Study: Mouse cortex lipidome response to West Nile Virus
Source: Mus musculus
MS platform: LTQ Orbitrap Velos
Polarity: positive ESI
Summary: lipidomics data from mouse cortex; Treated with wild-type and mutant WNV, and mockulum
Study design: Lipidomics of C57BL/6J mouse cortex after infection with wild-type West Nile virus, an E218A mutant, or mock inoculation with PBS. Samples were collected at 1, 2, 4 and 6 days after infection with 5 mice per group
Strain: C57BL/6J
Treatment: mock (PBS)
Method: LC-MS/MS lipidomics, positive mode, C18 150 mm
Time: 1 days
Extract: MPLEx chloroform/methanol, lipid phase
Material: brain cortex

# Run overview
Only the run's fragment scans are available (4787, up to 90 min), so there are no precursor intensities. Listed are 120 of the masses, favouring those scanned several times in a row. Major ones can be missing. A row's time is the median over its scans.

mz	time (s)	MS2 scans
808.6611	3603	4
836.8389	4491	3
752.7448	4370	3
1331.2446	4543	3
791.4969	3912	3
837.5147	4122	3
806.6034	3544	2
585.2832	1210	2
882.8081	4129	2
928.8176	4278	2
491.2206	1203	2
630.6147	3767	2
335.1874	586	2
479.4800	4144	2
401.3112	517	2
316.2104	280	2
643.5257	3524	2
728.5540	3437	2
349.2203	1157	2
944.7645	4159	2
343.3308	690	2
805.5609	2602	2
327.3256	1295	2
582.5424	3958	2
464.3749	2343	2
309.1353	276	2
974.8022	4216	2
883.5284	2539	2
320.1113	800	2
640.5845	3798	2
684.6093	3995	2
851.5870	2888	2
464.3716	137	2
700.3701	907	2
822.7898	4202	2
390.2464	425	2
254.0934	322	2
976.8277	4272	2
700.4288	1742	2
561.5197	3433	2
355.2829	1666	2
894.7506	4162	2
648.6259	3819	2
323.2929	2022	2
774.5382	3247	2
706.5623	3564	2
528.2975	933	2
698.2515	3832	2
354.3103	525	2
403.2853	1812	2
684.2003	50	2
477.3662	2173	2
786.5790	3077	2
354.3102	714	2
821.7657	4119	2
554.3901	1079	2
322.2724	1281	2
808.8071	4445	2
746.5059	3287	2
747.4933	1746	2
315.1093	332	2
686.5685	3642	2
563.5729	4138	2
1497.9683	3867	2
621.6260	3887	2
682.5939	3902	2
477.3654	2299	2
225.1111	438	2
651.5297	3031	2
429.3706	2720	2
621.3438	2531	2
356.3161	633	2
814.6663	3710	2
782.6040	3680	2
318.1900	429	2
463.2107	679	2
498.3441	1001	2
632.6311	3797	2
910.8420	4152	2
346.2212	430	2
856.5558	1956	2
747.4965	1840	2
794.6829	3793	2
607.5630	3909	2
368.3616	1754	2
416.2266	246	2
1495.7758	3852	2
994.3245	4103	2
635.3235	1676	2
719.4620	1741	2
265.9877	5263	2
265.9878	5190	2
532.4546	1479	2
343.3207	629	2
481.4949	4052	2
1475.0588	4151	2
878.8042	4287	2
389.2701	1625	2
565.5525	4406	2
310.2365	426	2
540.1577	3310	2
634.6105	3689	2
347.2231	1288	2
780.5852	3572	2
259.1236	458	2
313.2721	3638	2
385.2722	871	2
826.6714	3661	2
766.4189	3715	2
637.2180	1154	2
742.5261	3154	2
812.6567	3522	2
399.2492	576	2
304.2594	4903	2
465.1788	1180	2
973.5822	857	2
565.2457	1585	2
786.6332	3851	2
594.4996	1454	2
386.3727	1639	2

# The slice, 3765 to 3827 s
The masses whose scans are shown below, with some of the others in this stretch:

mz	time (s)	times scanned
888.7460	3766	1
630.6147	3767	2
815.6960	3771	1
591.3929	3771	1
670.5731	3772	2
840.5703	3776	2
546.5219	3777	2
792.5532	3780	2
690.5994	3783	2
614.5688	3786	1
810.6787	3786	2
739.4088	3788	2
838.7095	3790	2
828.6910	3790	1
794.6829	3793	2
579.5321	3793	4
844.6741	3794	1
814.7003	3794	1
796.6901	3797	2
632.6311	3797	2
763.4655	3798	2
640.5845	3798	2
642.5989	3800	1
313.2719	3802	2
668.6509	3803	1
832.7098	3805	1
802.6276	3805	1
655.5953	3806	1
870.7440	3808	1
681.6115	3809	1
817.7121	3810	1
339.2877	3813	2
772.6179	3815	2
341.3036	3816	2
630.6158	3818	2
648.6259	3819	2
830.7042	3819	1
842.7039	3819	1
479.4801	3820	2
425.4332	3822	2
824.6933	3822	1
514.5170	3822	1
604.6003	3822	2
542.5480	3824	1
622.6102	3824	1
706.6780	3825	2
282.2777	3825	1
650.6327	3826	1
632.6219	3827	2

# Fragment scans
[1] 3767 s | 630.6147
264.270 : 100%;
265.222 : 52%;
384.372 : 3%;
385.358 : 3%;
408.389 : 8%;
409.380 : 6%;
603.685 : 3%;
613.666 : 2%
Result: Fragments are those of a ceramide. Mass fits Cer 18:1;O2/24:1, C42H81NO3, as [M+H-H2O]+.
Annotated peaks: 264.270 C18H34N+

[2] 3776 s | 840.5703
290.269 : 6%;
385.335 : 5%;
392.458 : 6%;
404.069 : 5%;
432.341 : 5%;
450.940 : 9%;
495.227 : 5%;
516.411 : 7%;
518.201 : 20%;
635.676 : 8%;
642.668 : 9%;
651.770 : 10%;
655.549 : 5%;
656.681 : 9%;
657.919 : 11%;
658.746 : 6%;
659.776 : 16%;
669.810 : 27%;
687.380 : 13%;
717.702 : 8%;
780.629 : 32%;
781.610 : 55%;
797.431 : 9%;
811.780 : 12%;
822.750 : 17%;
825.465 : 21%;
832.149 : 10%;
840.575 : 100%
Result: Ion formula probably C46H83NO10P+.

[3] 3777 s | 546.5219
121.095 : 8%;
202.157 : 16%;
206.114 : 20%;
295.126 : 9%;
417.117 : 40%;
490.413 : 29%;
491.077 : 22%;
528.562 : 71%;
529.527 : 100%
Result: Ion formula C36H68NO2+; adduct and structure open. This scan alone may not settle the call.

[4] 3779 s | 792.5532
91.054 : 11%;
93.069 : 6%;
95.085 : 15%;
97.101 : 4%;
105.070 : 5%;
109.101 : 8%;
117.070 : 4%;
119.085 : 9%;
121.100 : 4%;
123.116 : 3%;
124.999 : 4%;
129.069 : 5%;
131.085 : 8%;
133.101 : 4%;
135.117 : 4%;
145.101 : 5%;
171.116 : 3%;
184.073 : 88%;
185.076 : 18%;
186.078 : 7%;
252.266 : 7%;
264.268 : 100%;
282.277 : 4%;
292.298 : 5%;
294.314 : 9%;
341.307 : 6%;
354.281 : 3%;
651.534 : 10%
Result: Ion formula C45H79NO8P+; adduct and structure open. Estimated probability 1.00.
Annotated peaks: 91.054 C7H7+; 93.069 C7H9+; 95.085 C7H11+; 97.101 C7H13+; 105.070 C8H9+; 109.101 C8H13+; 117.070 C9H9+; 119.085 C9H11+; 124.999 C2H6O4P+; 129.069 C10H9+; 131.085 C10H11+; 133.101 C10H13+; 135.117 C10H15+; 145.101 C11H13+; 184.073 C5H15NO4P+; 264.268 C18H34N+; 282.277 C18H36NO+; 292.298 C20H38N+; 294.314 C20H40N+; 651.534 C43H71O4+

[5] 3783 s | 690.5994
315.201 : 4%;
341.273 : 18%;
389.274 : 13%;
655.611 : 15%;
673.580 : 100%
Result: Ion formula probably C43H80NO5+.

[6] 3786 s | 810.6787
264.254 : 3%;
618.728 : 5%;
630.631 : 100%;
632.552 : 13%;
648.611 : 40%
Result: Ion formula C48H92NO8+; adduct and structure open. Estimated probability 0.98. Class: Sphingolipids. This scan alone may not settle the call.

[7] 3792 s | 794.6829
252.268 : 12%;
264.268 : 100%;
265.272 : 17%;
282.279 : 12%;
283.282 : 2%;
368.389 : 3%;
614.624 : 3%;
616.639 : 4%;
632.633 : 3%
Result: Ion C48H92NO7+, likely [M+H-H2O]+ of C48H93NO8; structure open. Estimated probability 0.99.
Annotated peaks: 252.268 C17H34N+; 264.268 C18H34N+; 282.279 C18H36NO+

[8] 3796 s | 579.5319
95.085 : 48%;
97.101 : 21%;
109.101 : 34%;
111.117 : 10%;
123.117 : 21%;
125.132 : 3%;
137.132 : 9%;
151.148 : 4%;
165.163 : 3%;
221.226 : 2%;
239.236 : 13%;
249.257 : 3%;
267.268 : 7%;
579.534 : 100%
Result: Ion formula C37H71O4+; adduct and structure open. Estimated probability 1.00.
Annotated peaks: 95.085 C7H11+; 97.101 C7H13+; 109.101 C8H13+; 111.117 C8H15+; 123.117 C9H15+; 125.132 C9H17+; 137.132 C10H17+; 151.148 C11H19+; 165.163 C12H21+; 221.226 C16H29+; 239.236 C16H31O+; 249.257 C18H33+; 267.268 C18H35O+; 579.534 C37H71O4+ precursor

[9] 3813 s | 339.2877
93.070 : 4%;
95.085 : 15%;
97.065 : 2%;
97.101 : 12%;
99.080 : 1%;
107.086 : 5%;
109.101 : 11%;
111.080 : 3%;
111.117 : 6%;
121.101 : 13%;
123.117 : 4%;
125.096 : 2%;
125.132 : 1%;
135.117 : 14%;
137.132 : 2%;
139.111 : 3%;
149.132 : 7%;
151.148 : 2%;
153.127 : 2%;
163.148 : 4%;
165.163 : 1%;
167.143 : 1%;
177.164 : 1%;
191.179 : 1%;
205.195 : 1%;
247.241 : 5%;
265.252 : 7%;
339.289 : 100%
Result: Ion formula C21H39O3+; adduct and structure open. Estimated probability 1.00.
Annotated peaks: 93.070 C7H9+; 95.085 C7H11+; 97.065 C6H9O+; 97.101 C7H13+; 99.080 C6H11O+; 107.086 C8H11+; 109.101 C8H13+; 111.080 C7H11O+; 111.117 C8H15+; 121.101 C9H13+; 123.117 C9H15+; 125.096 C8H13O+; 125.132 C9H17+; 135.117 C10H15+; 137.132 C10H17+; 139.111 C9H15O+; 149.132 C11H17+; 151.148 C11H19+; 153.127 C10H17O+; 163.148 C12H19+; 165.163 C12H21+; 167.143 C11H19O+; 177.164 C13H21+; 191.179 C14H23+; 205.195 C15H25+; 247.241 C18H31+ (loss of C3H8O3); 265.252 C18H33O+ (loss of C3H6O2); 339.289 C21H39O3+ precursor

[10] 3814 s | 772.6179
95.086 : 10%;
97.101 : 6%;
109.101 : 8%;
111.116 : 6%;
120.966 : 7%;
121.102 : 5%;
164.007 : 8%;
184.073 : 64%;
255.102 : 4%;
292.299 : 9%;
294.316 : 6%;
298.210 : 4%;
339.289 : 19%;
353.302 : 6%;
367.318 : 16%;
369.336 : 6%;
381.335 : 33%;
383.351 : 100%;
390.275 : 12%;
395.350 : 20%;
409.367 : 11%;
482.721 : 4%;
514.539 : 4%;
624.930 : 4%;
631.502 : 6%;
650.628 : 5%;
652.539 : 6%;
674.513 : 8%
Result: Lipid: PC O-36:2 (C44H86NO7P, [M+H]+).
Annotated peaks: 95.086 C7H11+; 97.101 C7H13+; 109.101 C8H13+; 111.116 C8H15+; 121.102 C9H13+; 184.073 C5H15NO4P+; 292.299 C20H38N+; 294.316 C20H40N+; 339.289 C21H39O3+; 367.318 C23H43O3+; 369.336 C23H45O3+; 381.335 C24H45O3+; 383.351 C24H47O3+; 390.275 C20H41NO4P+; 395.350 C25H47O3+; 409.367 C26H49O3+; 631.502 C36H72O6P+; 652.539 C39H75NO4P+; 674.513 C37H73NO7P+ (loss of C7H14)

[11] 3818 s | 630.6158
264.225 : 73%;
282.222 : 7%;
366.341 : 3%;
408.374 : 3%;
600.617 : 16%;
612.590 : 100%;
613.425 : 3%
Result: Ion formula C42H80NO2+; adduct and structure open. This scan alone may not settle the call. Some main peaks are unassigned, so the spectrum may be mixed.

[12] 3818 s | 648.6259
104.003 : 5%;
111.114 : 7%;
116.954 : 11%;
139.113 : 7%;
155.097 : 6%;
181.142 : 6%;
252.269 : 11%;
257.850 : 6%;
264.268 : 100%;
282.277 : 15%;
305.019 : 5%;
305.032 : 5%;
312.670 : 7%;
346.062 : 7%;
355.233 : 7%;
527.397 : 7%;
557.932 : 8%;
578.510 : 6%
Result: Cer 18:1;O2/24:1, C42H81NO3, [M+H]+; ceramide by its class-specific fragments.
Annotated peaks: 252.269 C17H34N+; 264.268 C18H34N+; 282.277 C18H36NO+

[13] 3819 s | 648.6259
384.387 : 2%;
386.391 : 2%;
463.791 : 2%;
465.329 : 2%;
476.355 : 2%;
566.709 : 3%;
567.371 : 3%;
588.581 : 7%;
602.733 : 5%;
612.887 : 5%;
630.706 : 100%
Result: Ion formula C42H82NO3+; adduct and structure open. This scan alone may not settle the call. Some main peaks are unassigned, so the spectrum may be mixed.

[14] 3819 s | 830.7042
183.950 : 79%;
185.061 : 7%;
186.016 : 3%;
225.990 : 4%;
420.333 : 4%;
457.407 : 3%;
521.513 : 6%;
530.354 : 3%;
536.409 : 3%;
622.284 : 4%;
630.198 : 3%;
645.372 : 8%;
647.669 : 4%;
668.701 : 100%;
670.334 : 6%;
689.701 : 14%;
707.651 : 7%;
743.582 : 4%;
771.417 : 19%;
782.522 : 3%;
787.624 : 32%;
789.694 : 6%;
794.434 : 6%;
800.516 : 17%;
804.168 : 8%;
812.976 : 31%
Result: Ion formula probably C48H96NO9+. This scan alone may not settle the call.

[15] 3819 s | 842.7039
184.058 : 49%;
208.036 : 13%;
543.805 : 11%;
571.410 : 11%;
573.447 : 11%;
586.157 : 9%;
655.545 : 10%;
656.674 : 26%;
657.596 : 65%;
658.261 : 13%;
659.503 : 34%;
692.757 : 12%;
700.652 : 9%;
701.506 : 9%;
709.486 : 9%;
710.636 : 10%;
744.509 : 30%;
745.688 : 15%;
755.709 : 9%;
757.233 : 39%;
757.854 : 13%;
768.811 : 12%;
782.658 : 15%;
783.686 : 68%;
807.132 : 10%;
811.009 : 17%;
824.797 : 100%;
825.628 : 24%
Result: Ion formula probably C49H96NO9+. This ion alone may not settle the call.

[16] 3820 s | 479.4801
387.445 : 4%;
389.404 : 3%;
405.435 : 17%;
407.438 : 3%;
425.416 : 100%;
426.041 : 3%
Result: Ion formula probably C32H63O2+. This scan alone may not settle the call. Some main peaks are unassigned, so the spectrum may be mixed.

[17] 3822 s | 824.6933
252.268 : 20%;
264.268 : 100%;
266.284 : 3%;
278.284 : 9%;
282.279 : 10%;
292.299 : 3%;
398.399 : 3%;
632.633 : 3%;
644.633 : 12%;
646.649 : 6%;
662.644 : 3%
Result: Level 3: HexCer 18:1;O2/25:1 | C49H93NO8 | [M+H]+.
Annotated peaks: 252.268 C17H34N+; 264.268 C18H34N+; 278.284 C19H36N+; 282.279 C18H36NO+; 644.633 C43H82NO2+; 646.649 C43H84NO2+

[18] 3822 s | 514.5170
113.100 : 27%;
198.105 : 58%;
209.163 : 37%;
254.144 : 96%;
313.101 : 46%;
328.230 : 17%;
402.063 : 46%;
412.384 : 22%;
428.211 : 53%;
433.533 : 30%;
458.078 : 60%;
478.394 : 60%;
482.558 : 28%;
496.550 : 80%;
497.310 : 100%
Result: Ion formula probably C32H68NO3+. This scan alone may not settle the call.

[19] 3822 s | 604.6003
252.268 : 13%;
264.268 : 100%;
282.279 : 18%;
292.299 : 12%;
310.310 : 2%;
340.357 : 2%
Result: The fragments point to ceramide: Cer 18:1;O2/22:0, C40H79NO3, [M+H-H2O]+.
Annotated peaks: 252.268 C17H34N+; 264.268 C18H34N+; 282.279 C18H36NO+; 292.299 C20H38N+

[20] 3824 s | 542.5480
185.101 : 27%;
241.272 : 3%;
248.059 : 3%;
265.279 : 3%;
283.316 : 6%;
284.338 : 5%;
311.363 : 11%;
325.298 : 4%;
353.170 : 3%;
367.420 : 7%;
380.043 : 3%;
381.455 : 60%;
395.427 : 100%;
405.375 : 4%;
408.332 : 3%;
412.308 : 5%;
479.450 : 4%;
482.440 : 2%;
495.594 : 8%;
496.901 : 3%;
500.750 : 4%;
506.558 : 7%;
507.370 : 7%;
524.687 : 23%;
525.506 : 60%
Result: Ion formula probably C34H72NO3+. This scan alone may not settle the call.

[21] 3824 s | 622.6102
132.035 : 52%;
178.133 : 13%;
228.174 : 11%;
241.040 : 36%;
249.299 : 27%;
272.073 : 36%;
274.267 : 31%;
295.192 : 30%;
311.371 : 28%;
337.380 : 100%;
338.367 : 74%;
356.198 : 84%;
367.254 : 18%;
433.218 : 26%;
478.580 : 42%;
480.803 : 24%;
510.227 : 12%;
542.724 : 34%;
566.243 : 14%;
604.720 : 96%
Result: Ion formula probably C40H80NO3+. This scan alone may not settle the call.

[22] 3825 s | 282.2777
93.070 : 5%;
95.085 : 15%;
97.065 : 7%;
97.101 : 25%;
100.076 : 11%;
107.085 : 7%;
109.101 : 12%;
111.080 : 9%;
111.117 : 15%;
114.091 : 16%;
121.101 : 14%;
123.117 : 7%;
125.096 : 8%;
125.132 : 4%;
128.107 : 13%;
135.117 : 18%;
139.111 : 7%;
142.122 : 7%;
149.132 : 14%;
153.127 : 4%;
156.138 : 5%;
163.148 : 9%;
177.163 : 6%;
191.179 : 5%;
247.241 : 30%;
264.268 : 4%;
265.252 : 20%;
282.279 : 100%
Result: Ion formula C18H36NO+; adduct and structure open. Estimated probability 1.00.
Annotated peaks: 93.070 C7H9+; 95.085 C7H11+; 97.065 C6H9O+; 97.101 C7H13+; 100.076 C5H10NO+; 107.085 C8H11+; 109.101 C8H13+; 111.080 C7H11O+; 111.117 C8H15+; 114.091 C6H12NO+; 121.101 C9H13+; 123.117 C9H15+; 125.096 C8H13O+; 125.132 C9H17+; 128.107 C7H14NO+; 135.117 C10H15+; 139.111 C9H15O+; 142.122 C8H16NO+; 149.132 C11H17+; 153.127 C10H17O+; 156.138 C9H18NO+; 247.241 C18H31+ (loss of H2O + NH3); 264.268 C18H34N+ (loss of H2O); 265.252 C18H33O+ (loss of NH3); 282.279 C18H36NO+ precursor

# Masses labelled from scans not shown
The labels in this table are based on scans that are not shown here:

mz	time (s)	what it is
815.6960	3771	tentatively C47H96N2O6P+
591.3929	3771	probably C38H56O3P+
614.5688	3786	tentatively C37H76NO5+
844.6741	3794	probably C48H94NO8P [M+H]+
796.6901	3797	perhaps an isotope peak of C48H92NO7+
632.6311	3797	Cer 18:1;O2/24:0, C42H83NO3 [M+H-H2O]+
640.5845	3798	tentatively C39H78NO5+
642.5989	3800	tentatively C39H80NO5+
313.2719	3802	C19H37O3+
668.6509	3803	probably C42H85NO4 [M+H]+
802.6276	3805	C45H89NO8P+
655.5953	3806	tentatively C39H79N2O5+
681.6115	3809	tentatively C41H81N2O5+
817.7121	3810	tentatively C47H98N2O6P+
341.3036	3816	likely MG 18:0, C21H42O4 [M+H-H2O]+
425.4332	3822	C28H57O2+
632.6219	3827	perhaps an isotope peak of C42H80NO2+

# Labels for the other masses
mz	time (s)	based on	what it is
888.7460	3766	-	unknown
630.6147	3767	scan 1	Cer 18:1;O2/24:1, C42H81NO3 [M+H-H2O]+
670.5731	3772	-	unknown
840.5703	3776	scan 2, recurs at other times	tentatively C46H83NO10P+ (perhaps background, or a peak's tail)
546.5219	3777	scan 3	probably C36H68NO2+
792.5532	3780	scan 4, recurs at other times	C45H79NO8P+ (perhaps background, or a peak's tail)
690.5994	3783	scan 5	tentatively C43H80NO5+
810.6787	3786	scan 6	probably C48H92NO8+
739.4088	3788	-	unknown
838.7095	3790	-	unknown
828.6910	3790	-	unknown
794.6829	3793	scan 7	probably C48H93NO8 [M+H-H2O]+
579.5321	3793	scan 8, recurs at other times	C37H71O4+ (perhaps background, or a peak's tail)
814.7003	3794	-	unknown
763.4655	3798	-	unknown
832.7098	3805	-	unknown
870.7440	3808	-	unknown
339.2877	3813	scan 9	C21H39O3+
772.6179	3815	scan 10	PC O-36:2, C44H86NO7P [M+H]+
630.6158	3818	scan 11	probably C42H80NO2+ (the spectrum may be mixed)
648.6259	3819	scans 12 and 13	Cer 18:1;O2/24:1, C42H81NO3 [M+H]+
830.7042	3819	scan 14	tentatively C48H96NO9+
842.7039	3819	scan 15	tentatively C49H96NO9+
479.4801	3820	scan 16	tentatively C32H63O2+ (the spectrum may be mixed)
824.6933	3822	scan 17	HexCer 18:1;O2/25:1, C49H93NO8 [M+H]+
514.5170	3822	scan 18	tentatively C32H68NO3+
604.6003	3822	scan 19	Cer 18:1;O2/22:0, C40H79NO3 [M+H-H2O]+
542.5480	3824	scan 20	tentatively C34H72NO3+
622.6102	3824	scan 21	tentatively C40H80NO3+
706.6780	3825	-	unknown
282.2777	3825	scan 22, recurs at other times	C18H36NO+ (perhaps background, or a peak's tail)
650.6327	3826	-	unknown